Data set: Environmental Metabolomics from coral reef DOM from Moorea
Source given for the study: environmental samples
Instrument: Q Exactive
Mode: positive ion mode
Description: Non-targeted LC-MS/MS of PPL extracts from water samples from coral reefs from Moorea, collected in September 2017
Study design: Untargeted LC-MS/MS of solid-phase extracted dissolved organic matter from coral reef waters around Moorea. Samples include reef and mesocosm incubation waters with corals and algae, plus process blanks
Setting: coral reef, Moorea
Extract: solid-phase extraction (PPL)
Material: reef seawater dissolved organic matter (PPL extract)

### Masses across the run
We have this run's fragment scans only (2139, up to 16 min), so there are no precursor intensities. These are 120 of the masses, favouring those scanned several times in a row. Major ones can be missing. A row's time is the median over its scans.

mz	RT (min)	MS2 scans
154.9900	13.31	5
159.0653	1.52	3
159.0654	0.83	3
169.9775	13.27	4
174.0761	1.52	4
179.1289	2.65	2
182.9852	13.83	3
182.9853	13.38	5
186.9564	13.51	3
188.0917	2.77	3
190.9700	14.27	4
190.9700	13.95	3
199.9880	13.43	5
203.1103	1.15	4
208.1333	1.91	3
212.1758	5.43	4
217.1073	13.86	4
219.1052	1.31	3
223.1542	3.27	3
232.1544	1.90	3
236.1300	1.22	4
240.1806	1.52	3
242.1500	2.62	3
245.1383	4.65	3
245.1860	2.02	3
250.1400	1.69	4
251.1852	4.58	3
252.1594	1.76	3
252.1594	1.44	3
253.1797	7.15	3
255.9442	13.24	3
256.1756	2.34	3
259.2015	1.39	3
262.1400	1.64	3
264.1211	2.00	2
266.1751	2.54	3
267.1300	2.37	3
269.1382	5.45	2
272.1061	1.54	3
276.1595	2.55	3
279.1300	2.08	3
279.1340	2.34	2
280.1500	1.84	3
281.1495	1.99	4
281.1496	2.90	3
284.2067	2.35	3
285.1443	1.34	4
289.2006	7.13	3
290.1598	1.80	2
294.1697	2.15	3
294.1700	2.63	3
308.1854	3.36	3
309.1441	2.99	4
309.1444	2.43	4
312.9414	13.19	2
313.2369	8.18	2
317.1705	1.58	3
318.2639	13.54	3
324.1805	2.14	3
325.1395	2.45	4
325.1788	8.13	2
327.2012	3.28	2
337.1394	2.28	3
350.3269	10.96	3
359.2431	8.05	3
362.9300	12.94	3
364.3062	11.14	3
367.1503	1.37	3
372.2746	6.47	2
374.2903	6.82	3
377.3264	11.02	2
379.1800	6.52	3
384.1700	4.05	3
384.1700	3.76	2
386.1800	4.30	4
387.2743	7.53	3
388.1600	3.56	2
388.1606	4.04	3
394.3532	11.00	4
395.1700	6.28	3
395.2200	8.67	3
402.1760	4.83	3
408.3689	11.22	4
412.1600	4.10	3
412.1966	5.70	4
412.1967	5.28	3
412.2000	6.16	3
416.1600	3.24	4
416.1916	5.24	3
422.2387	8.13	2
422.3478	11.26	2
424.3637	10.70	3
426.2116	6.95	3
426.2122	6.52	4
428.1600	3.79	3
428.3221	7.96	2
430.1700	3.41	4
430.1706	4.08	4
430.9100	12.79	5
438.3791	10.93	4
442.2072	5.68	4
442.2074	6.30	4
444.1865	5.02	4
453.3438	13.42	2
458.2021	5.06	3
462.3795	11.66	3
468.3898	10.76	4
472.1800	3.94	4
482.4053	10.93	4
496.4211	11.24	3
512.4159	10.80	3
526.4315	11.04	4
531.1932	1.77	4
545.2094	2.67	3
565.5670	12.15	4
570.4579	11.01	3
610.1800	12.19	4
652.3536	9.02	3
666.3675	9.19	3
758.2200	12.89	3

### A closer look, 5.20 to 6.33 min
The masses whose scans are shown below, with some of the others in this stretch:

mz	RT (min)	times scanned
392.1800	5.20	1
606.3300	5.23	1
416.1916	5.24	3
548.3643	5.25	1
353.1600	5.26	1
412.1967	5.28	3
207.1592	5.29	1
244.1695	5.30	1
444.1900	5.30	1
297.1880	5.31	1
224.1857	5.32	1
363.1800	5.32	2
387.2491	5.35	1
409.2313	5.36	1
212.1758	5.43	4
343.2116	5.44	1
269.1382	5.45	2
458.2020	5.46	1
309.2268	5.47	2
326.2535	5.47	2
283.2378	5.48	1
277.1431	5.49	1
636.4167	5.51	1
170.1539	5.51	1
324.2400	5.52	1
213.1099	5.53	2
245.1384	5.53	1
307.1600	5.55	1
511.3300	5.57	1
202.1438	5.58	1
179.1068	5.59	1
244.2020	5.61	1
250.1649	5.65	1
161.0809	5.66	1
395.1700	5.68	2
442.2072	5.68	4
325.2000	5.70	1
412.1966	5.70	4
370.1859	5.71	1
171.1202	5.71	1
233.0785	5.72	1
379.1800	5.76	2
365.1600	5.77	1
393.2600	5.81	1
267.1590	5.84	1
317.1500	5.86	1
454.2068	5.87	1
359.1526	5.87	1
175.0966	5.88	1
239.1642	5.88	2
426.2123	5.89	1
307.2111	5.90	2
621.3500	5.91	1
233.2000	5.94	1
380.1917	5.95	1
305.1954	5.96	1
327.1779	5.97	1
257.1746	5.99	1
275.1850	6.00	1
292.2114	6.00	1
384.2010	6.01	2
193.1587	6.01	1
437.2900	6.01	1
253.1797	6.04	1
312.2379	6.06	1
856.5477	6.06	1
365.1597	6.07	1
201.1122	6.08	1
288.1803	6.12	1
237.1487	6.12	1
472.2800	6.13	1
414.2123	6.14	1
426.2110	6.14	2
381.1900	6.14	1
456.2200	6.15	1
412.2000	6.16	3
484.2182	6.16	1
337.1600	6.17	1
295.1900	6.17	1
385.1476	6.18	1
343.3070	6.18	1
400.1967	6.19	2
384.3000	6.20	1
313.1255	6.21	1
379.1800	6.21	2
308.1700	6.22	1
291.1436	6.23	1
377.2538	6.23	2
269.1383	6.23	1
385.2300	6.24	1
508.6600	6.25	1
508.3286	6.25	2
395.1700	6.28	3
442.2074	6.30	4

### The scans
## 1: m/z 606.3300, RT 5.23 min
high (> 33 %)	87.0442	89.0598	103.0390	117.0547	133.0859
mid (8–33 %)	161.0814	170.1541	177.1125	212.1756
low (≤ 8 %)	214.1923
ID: Ion C25H52NO15+, likely [M+NH4]+ of C25H48O15; structure open. Confidence 0.94.
Annotated peaks:
87.0442 C4H7O2+
89.0598 C4H9O2+
103.0390 C4H7O3+
117.0547 C5H9O3+
133.0859 C6H13O3+
161.0814 C7H13O4+
170.1541 C10H20NO+
177.1125 C8H17O4+

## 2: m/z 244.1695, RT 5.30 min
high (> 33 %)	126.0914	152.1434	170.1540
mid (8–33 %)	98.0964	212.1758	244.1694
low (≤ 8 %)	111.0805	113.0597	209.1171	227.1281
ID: Best ion formula, uncertain: C16H22NO+. Confidence 0.79.
Annotated peaks:
98.0964 C6H12N+
126.0914 C7H12NO+
152.1434 C10H18N+
244.1694 C16H22NO+ precursor

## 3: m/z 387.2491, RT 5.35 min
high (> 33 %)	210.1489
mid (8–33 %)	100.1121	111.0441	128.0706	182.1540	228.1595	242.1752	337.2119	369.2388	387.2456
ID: Ion C19H35N2O6+, likely [M+H]+ of C19H34N2O6; structure open. Confidence 1.00.
Annotated peaks:
100.1121 C6H14N+
111.0441 C6H7O2+
128.0706 C6H10NO2+
182.1540 C11H20NO+
210.1489 C12H20NO2+
228.1595 C12H22NO3+
242.1752 C13H24NO3+
337.2119 C18H29N2O4+
369.2388 C19H33N2O5+
387.2456 C19H35N2O6+ precursor

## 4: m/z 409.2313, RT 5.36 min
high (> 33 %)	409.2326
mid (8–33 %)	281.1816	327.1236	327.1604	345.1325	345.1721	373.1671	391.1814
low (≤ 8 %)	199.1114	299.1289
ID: Comes out with scan 3, and the two masses fit one molecule, C19H34N2O6, as [M+H]+ there and [M+Na]+ here. So this ion is probably C19H34N2NaO6+.

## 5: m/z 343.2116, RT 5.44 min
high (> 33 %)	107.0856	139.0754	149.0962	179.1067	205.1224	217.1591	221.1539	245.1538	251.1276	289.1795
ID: Ion formula C18H31O6+; adduct and structure open. Confidence 1.00.
Annotated peaks:
107.0856 C8H11+
139.0754 C8H11O2+
149.0962 C10H13O+
179.1067 C11H15O2+
217.1591 C15H21O+
221.1539 C14H21O2+
245.1538 C16H21O2+
289.1795 C18H25O3+

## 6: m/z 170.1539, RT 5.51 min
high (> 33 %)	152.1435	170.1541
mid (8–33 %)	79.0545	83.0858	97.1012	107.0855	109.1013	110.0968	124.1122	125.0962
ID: Ion formula C10H20NO+; adduct and structure open. Confidence 0.98.
Annotated peaks:
79.0545 C6H7+
83.0858 C6H11+
97.1012 C7H13+
107.0855 C8H11+
109.1013 C8H13+
110.0968 C7H12N+
124.1122 C8H14N+
125.0962 C8H13O+
152.1435 C10H18N+
170.1541 C10H20NO+ precursor

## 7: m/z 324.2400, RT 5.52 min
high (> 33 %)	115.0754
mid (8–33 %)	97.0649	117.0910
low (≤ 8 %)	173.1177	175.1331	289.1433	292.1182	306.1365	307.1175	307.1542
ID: Ion C15H34NO6+, likely [M+NH4]+ of C15H30O6; structure open. Confidence 0.99.
Annotated peaks:
97.0649 C6H9O+
115.0754 C6H11O2+
117.0910 C6H13O2+
173.1177 C9H17O3+
175.1331 C9H19O3+

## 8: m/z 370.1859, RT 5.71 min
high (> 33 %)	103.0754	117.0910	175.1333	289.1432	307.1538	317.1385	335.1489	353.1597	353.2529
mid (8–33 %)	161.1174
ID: Ion C18H28NO7+, likely [M+NH4]+ of C18H24O7; structure open. Confidence 0.99.
Annotated peaks:
103.0754 C5H11O2+
117.0910 C6H13O2+
161.1174 C8H17O3+
175.1333 C9H19O3+
289.1432 C17H21O4+
307.1538 C17H23O5+
317.1385 C18H21O5+
335.1489 C18H23O6+
353.1597 C18H25O7+

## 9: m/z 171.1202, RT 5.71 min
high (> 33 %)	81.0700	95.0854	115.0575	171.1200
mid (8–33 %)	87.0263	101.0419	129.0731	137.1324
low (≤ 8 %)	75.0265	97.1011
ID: Ion formula C10H19S+; adduct and structure open. Confidence 1.00.
Annotated peaks:
75.0265 C3H7S+
81.0700 C6H9+
87.0263 C4H7S+
95.0854 C7H11+
97.1011 C7H13+
101.0419 C5H9S+
115.0575 C6H11S+
129.0731 C7H13S+
137.1324 C10H17+
171.1200 C10H19S+ precursor

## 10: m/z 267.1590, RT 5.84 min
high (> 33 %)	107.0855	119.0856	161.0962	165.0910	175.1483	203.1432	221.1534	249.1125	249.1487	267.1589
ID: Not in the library, but it fragments like parthenolide (C=C1C(=O)OC2C1CCC(C)=CCCC1(C)OC21) offset by +18.0106 = +H2O. That gives C15H23O4+. Treat the relationship as a lead only.
Annotated peaks:
107.0855 C8H11+
119.0856 C9H11+
161.0962 C11H13O+
165.0910 C10H13O2+
175.1483 C13H19+
203.1432 C14H19O+
221.1534 C14H21O2+
249.1487 C15H21O3+
267.1589 C15H23O4+ precursor

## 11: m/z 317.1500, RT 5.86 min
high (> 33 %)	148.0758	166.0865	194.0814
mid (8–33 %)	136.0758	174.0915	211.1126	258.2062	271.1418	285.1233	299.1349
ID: Ion formula C17H21N2O4+; adduct and structure open. Confidence 0.99.
Annotated peaks:
136.0758 C8H10NO+
148.0758 C9H10NO+
166.0865 C9H12NO2+
174.0915 C11H12NO+
194.0814 C10H12NO3+
211.1126 C15H15O+
285.1233 C16H17N2O3+

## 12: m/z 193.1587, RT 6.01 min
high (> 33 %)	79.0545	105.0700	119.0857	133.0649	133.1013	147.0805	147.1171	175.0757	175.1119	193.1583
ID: Ion formula C13H21O+; adduct and structure open. Confidence 1.00.
Annotated peaks:
79.0545 C6H7+
105.0700 C8H9+
119.0857 C9H11+
133.1013 C10H13+
147.1171 C11H15+
193.1583 C13H21O+ precursor

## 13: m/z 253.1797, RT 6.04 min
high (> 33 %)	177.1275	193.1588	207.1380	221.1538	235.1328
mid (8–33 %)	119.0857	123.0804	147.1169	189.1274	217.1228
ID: Ion formula C15H25O3+; adduct and structure open. Confidence 1.00.
Annotated peaks:
119.0857 C9H11+
123.0804 C8H11O+
147.1169 C11H15+
177.1275 C12H17O+
189.1274 C13H17O+
193.1588 C13H21O+
207.1380 C13H19O2+
221.1538 C14H21O2+

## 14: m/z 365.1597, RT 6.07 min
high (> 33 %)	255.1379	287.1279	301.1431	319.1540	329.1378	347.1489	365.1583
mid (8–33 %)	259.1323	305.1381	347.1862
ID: Ion formula C19H25O7+; adduct and structure open. Confidence 1.00.
Annotated peaks:
255.1379 C17H19O2+
259.1323 C16H19O3+
287.1279 C17H19O4+
301.1431 C18H21O4+
305.1381 C17H21O5+
319.1540 C18H23O5+
329.1378 C19H21O5+
347.1489 C19H23O6+
365.1583 C19H25O7+ precursor

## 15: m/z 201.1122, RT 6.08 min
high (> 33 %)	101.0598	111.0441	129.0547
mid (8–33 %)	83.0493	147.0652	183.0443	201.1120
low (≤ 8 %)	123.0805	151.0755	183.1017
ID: Ion formula C10H17O4+; adduct and structure open. Confidence 1.00.
Annotated peaks:
83.0493 C5H7O+
101.0598 C5H9O2+
111.0441 C6H7O2+
123.0805 C8H11O+
129.0547 C6H9O3+
147.0652 C6H11O4+
151.0755 C9H11O2+
183.1017 C10H15O3+
201.1120 C10H17O4+ precursor

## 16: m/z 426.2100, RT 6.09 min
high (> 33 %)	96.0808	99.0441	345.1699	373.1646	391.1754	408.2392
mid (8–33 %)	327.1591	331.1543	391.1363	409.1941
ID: Ion formula C21H32NO8+; adduct and structure open. Confidence 0.99.
Annotated peaks:
99.0441 C5H7O2+
327.1591 C20H23O4+
331.1543 C19H23O5+
345.1699 C20H25O5+
373.1646 C21H25O6+
391.1754 C21H27O7+

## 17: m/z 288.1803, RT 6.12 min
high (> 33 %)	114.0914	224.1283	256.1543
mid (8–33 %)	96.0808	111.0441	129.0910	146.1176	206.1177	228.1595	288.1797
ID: Ion formula C14H26NO5+; adduct and structure open. Confidence 1.00. Likely class: Fatty Acyls.
Annotated peaks:
96.0808 C6H10N+
111.0441 C6H7O2+
114.0914 C6H12NO+
129.0910 C7H13O2+
146.1176 C7H16NO2+
206.1177 C12H16NO2+
224.1283 C12H18NO3+
228.1595 C12H22NO3+
256.1543 C13H22NO4+
288.1797 C14H26NO5+ precursor

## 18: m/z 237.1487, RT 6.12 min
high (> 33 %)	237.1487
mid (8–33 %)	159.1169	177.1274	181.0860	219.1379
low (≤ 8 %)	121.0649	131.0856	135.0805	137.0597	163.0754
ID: Ion formula C14H21O3+; adduct and structure open. Confidence 1.00.
Annotated peaks:
121.0649 C8H9O+
131.0856 C10H11+
135.0805 C9H11O+
137.0597 C8H9O2+
159.1169 C12H15+
163.0754 C10H11O2+
177.1274 C12H17O+
181.0860 C10H13O3+
219.1379 C14H19O2+
237.1487 C14H21O3+ precursor

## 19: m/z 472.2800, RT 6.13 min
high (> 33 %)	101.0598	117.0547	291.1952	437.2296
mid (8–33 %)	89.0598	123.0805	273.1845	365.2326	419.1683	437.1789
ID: Small ions: 123.0805 C8H11O+, 117.0547 C5H9O3+, 101.0598 C5H9O2+, 89.0598 C4H9O2+. Commonly read as 89.0598 (polyethylene glycol unit), though other structures fit. Ranked ion formulas (unconfirmed): C22H44NNaO6P+, score 0.10.

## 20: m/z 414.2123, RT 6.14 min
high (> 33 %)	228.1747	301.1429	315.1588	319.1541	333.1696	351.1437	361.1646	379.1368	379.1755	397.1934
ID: Ion formula C20H32NO8+; adduct and structure open. Confidence 1.00.
Annotated peaks:
228.1747 C16H22N+
301.1429 C18H21O4+
315.1588 C19H23O4+
319.1541 C18H23O5+
333.1696 C19H25O5+
351.1437 C18H23O7+
361.1646 C20H25O6+
379.1755 C20H27O7+

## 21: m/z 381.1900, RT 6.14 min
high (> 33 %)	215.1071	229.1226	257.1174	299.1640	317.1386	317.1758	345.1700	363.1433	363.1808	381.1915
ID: Best ion formula, uncertain: C20H29O7+. Confidence 0.57.
Annotated peaks:
215.1071 C14H15O2+
229.1226 C15H17O2+
299.1640 C19H23O3+
317.1386 C18H21O5+
317.1758 C19H25O4+
345.1700 C20H25O5+
363.1808 C20H27O6+
381.1915 C20H29O7+ precursor

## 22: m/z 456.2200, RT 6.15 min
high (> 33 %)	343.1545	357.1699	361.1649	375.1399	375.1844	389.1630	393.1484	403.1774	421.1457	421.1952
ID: Unknown.

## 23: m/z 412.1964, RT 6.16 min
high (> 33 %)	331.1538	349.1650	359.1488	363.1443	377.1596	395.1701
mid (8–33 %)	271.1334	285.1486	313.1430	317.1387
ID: Ion C20H30NO8+, likely [M+NH4]+ of C20H26O8; structure open. Confidence 0.97.
Annotated peaks:
271.1334 C17H19O3+
285.1486 C18H21O3+
313.1430 C19H21O4+
317.1387 C18H21O5+
331.1538 C19H23O5+
349.1650 C19H25O6+
359.1488 C20H23O6+
363.1443 C19H23O7+
377.1596 C20H25O7+
395.1701 C20H27O8+

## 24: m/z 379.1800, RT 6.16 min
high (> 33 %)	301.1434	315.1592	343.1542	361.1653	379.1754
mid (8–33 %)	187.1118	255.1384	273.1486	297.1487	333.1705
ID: Probably not a sample metabolite as such: calcium adduct ion, CaC16H34NO4Cl+. Confidence 0.55.

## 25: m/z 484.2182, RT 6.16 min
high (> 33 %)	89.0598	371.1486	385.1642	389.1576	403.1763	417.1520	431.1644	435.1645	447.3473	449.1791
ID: Ion C23H34NO10+, likely [M+NH4]+ of C23H30O10; structure open. Confidence 0.94.
Annotated peaks:
89.0598 C4H9O2+
371.1486 C21H23O6+
385.1642 C22H25O6+
403.1763 C22H27O7+
435.1645 C22H27O9+
449.1791 C23H29O9+

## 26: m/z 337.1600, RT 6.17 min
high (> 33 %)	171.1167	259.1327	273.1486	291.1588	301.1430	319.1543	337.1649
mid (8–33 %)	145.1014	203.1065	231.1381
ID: Probably not a sample metabolite as such: calcium adduct ion, CaC13H31NO4S+. Confidence 0.57.

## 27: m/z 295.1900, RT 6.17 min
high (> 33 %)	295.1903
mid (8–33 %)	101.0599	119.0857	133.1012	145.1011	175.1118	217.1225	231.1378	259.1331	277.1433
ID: Ion C17H27O4+, likely [M+H]+ of C17H26O4; structure open. Confidence 0.73.
Annotated peaks:
101.0599 C5H9O2+
119.0857 C9H11+
133.1012 C10H13+
145.1011 C11H13+
175.1118 C12H15O+
217.1225 C14H17O2+
231.1378 C15H19O2+
295.1903 C17H27O4+ precursor

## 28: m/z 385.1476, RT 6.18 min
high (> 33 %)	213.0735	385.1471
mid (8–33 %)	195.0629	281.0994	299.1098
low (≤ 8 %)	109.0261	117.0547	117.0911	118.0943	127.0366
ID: Likely CC(O)CC(=O)OC(C)CC(=O)OC(C)CC(=O)OC(C)CC(=O)O (C16H26O9, [M+Na]+). Confidence 0.78. Likely class: Carboxylic acids and derivatives.
Ranked candidates for C16H26O9 [M+Na]+:
CC(O)CC(=O)OC(C)CC(=O)OC(C)CC(=O)OC(C)CC(=O)O: 0.78
not listed: 0.22
Annotated peaks:
117.0547 C5H9O3+
117.0911 C6H13O2+
127.0366 C4H8NaO3+
195.0629 C8H12NaO4+
213.0735 C8H14NaO5+
281.0994 C12H18NaO6+
299.1098 C12H20NaO7+
385.1471 C16H26NaO9+ precursor

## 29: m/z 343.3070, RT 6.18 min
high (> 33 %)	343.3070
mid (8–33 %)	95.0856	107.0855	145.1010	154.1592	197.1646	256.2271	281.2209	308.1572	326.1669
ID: Small ions: 154.1592 C10H20N+, 107.0855 C8H11+, 95.0856 C7H11+.

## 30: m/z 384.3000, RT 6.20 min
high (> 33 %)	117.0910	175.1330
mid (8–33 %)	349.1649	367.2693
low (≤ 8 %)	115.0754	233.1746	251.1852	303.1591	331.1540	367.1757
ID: Small ions: 117.0910 C6H13O2+, 115.0754 C6H11O2+.

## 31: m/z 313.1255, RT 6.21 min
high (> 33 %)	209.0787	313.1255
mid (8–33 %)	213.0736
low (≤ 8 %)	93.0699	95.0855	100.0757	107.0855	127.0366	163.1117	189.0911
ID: Ion C13H22NaO7+, likely [M+Na]+ of C13H22O7; structure open. Confidence 0.88.
Ranked candidates for C13H22O7 [M+Na]+:
COC(=O)CC(C)OC(=O)CC(C)OC(=O)CC(C)O: 0.11
not listed: 0.89
Annotated peaks:
93.0699 C7H9+
95.0855 C7H11+
107.0855 C8H11+
127.0366 C4H8NaO3+
163.1117 C11H15O+
189.0911 C12H13O2+
209.0787 C9H14NaO4+
213.0736 C8H14NaO5+
313.1255 C13H22NaO7+ precursor

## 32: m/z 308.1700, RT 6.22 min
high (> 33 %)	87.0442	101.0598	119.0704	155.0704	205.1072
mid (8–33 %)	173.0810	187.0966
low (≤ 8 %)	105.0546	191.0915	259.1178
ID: Elutes with scan 31, and the two masses fit one molecule, C13H22O7, as [M+Na]+ there and [M+NH4]+ here. Tentatively COC(=O)CC(C)OC(=O)CC(C)OC(=O)CC(C)O (C13H22O7, [M+NH4]+). Confidence 0.51.
Ranked candidates for C13H22O7 [M+NH4]+:
COC(=O)CC(C)OC(=O)CC(C)OC(=O)CC(C)O: 0.51
not listed: 0.49
Annotated peaks:
87.0442 C4H7O2+
101.0598 C5H9O2+
105.0546 C4H9O3+
119.0704 C5H11O3+
155.0704 C8H11O3+
173.0810 C8H13O4+
187.0966 C9H15O4+
191.0915 C8H15O5+
205.1072 C9H17O5+
259.1178 C12H19O6+

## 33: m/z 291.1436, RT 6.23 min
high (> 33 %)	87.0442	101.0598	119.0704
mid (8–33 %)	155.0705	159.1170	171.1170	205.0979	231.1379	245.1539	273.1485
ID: Appears at about the same time as scan 32, and the two masses fit one molecule, C13H22O7, as [M+NH4]+ there and [M+H]+ here. That would make the ion C13H23O7+.
Annotated peaks:
87.0442 C4H7O2+
101.0598 C5H9O2+
119.0704 C5H11O3+
155.0705 C8H11O3+
159.1170 C12H15+

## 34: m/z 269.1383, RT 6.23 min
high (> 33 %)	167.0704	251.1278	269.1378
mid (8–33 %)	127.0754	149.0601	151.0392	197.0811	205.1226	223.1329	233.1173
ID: Ion C14H21O5+, likely [M+H]+ of C14H20O5; structure open. Confidence 0.86.
Annotated peaks:
127.0754 C7H11O2+
149.0601 C9H9O2+
151.0392 C8H7O3+
167.0704 C9H11O3+
197.0811 C10H13O4+
205.1226 C13H17O2+
223.1329 C13H19O3+
233.1173 C14H17O3+
251.1278 C14H19O4+
269.1378 C14H21O5+ precursor

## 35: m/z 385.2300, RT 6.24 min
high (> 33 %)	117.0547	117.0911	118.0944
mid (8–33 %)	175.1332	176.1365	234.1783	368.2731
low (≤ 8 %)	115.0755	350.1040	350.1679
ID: Small ions: 117.0911 C6H13O2+, 117.0547 C5H9O3+, 115.0755 C6H11O2+.

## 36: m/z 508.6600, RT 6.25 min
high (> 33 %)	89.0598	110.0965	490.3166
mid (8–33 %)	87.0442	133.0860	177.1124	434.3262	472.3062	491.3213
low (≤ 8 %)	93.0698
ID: Small ions: 133.0860 C6H13O3+, 110.0965 C7H12N+, 93.0698 C7H9+, 89.0598 C4H9O2+, 87.0442 C4H7O2+. Commonly read as 133.0860 (polyethylene glycol unit), 89.0598 (polyethylene glycol unit), though other structures fit.

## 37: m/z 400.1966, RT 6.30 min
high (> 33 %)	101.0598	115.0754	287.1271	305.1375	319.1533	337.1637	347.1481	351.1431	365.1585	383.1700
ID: Ion C19H30NO8+, likely [M+NH4]+ of C19H26O8; structure open. Confidence 0.98.
Annotated peaks:
101.0598 C5H9O2+
115.0754 C6H11O2+
287.1271 C17H19O4+
305.1375 C17H21O5+
319.1533 C18H23O5+
337.1637 C18H25O6+
347.1481 C19H23O6+
351.1431 C18H23O7+
365.1585 C19H25O7+
383.1700 C19H27O8+

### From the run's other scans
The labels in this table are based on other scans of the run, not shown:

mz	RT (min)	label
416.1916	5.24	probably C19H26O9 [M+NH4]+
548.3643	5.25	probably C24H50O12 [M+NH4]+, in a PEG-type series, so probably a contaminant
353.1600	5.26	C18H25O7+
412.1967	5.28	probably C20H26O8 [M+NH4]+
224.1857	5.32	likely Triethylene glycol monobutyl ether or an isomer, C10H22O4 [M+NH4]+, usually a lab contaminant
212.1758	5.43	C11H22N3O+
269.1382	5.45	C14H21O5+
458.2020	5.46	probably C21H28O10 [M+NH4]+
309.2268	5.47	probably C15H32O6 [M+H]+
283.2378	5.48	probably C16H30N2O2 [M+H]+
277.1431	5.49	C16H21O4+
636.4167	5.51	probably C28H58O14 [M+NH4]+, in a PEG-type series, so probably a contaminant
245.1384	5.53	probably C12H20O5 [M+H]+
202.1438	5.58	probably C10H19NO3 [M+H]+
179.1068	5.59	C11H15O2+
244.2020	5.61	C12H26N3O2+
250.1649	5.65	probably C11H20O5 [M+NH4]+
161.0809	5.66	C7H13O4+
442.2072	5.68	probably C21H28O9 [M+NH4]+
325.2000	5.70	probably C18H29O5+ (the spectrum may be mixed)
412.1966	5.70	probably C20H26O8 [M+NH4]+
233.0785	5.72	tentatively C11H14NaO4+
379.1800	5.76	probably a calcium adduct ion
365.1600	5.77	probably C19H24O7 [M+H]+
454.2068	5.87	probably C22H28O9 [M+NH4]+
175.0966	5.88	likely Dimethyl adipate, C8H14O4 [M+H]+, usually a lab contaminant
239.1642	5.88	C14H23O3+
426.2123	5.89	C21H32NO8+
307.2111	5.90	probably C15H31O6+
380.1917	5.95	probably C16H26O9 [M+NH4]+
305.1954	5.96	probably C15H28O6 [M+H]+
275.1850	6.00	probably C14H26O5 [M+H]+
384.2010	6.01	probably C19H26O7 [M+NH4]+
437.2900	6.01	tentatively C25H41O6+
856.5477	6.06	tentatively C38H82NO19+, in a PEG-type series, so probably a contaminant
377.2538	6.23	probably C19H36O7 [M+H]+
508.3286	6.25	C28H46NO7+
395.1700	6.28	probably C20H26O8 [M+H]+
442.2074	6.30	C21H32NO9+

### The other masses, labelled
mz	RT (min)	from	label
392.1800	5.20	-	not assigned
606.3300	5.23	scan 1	probably C25H48O15 [M+NH4]+
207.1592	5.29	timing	probably [M+H]+ of the molecule that gives 224.1857 (likely Triethylene glycol monobutyl ether or an isomer), usually a lab contaminant
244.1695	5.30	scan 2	tentatively C16H22NO+
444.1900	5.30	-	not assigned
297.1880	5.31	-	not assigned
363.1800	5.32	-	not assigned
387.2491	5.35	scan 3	probably C19H34N2O6 [M+H]+
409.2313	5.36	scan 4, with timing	probably [M+Na]+ of the molecule that gives 387.2491 (C19H34N2O6)
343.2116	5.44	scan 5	C18H31O6+
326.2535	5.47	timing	probably [M+NH4]+ of the molecule that gives 309.2268 (C15H32O6)
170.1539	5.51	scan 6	C10H20NO+
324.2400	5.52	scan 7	probably C15H30O6 [M+NH4]+
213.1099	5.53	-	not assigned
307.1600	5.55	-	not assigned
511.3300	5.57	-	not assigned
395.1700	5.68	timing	probably [M+H]+ of the molecule that gives 412.1966 (C20H26O8)
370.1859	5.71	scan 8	probably C18H24O7 [M+NH4]+
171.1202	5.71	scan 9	C10H19S+
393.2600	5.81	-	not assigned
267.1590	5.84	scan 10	C15H23O4+
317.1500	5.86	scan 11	C17H21N2O4+
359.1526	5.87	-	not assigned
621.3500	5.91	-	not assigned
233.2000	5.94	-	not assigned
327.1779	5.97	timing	probably [M+Na]+ of the molecule that gives 305.1954 (C15H28O6)
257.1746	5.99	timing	probably [M+H-H2O]+ of the molecule that gives 275.1850 (C14H26O5)
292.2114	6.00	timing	probably [M+NH4]+ of the molecule that gives 275.1850 (C14H26O5)
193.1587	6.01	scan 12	C13H21O+
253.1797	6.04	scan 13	C15H25O3+
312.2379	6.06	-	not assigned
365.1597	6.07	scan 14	C19H25O7+
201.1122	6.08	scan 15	C10H17O4+
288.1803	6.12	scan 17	C14H26NO5+
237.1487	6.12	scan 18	C14H21O3+
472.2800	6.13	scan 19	not assigned
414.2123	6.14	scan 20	C20H32NO8+
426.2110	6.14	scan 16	C21H32NO8+
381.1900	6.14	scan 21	tentatively C20H29O7+
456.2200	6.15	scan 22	not assigned
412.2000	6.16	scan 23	probably C20H26O8 [M+NH4]+
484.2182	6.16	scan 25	probably C23H30O10 [M+NH4]+
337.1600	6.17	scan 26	probably a calcium adduct ion
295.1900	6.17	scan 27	probably C17H26O4 [M+H]+
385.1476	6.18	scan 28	likely CC(O)CC(=O)OC(C)CC(=O)OC(C)CC(=O)OC(C)CC(=O)O, C16H26O9 [M+Na]+
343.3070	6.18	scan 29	not assigned
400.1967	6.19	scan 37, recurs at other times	probably C19H26O8 [M+NH4]+ (perhaps background, or a peak's tail)
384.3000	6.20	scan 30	not assigned
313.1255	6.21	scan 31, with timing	probably [M+Na]+ of the molecule that gives 308.1700 (tentatively COC(=O)CC(C)OC(=O)CC(C)OC(=O)CC(C)O)
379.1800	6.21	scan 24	probably a calcium adduct ion
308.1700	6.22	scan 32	tentatively COC(=O)CC(C)OC(=O)CC(C)OC(=O)CC(C)O, C13H22O7 [M+NH4]+
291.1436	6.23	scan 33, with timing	probably [M+H]+ of the molecule that gives 308.1700 (tentatively COC(=O)CC(C)OC(=O)CC(C)OC(=O)CC(C)O)
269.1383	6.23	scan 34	probably C14H20O5 [M+H]+
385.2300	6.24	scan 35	not assigned
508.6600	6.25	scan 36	not assigned

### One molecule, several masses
- At 5.32 min, 2 masses probably come from one molecule, likely Triethylene glycol monobutyl ether or an isomer (C10H22O4), usually a lab contaminant: 224.1857 [M+NH4]+ and 207.1592 [M+H]+.
- At 5.35 min, 2 masses probably come from one molecule, C19H34N2O6: 387.2491 [M+H]+ and 409.2313 [M+Na]+.
- At 5.47 min, 2 masses probably come from one molecule, C15H32O6: 309.2268 [M+H]+ and 326.2535 [M+NH4]+.
- At 5.70 min, 2 masses probably come from one molecule, C20H26O8: 412.1966 [M+NH4]+ and 395.1700 [M+H]+.
- At 5.96 min, 2 masses probably come from one molecule, C15H28O6: 305.1954 [M+H]+ and 327.1779 [M+Na]+.
- At 6.00 min, 3 masses probably come from one molecule, C14H26O5: 275.1850 [M+H]+, 292.2114 [M+NH4]+ and 257.1746 [M+H-H2O]+.
- At 6.22 min, 3 masses probably come from one molecule, tentatively COC(=O)CC(C)OC(=O)CC(C)OC(=O)CC(C)O (C13H22O7): 308.1700 [M+NH4]+, 291.1436 [M+H]+ and 313.1255 [M+Na]+.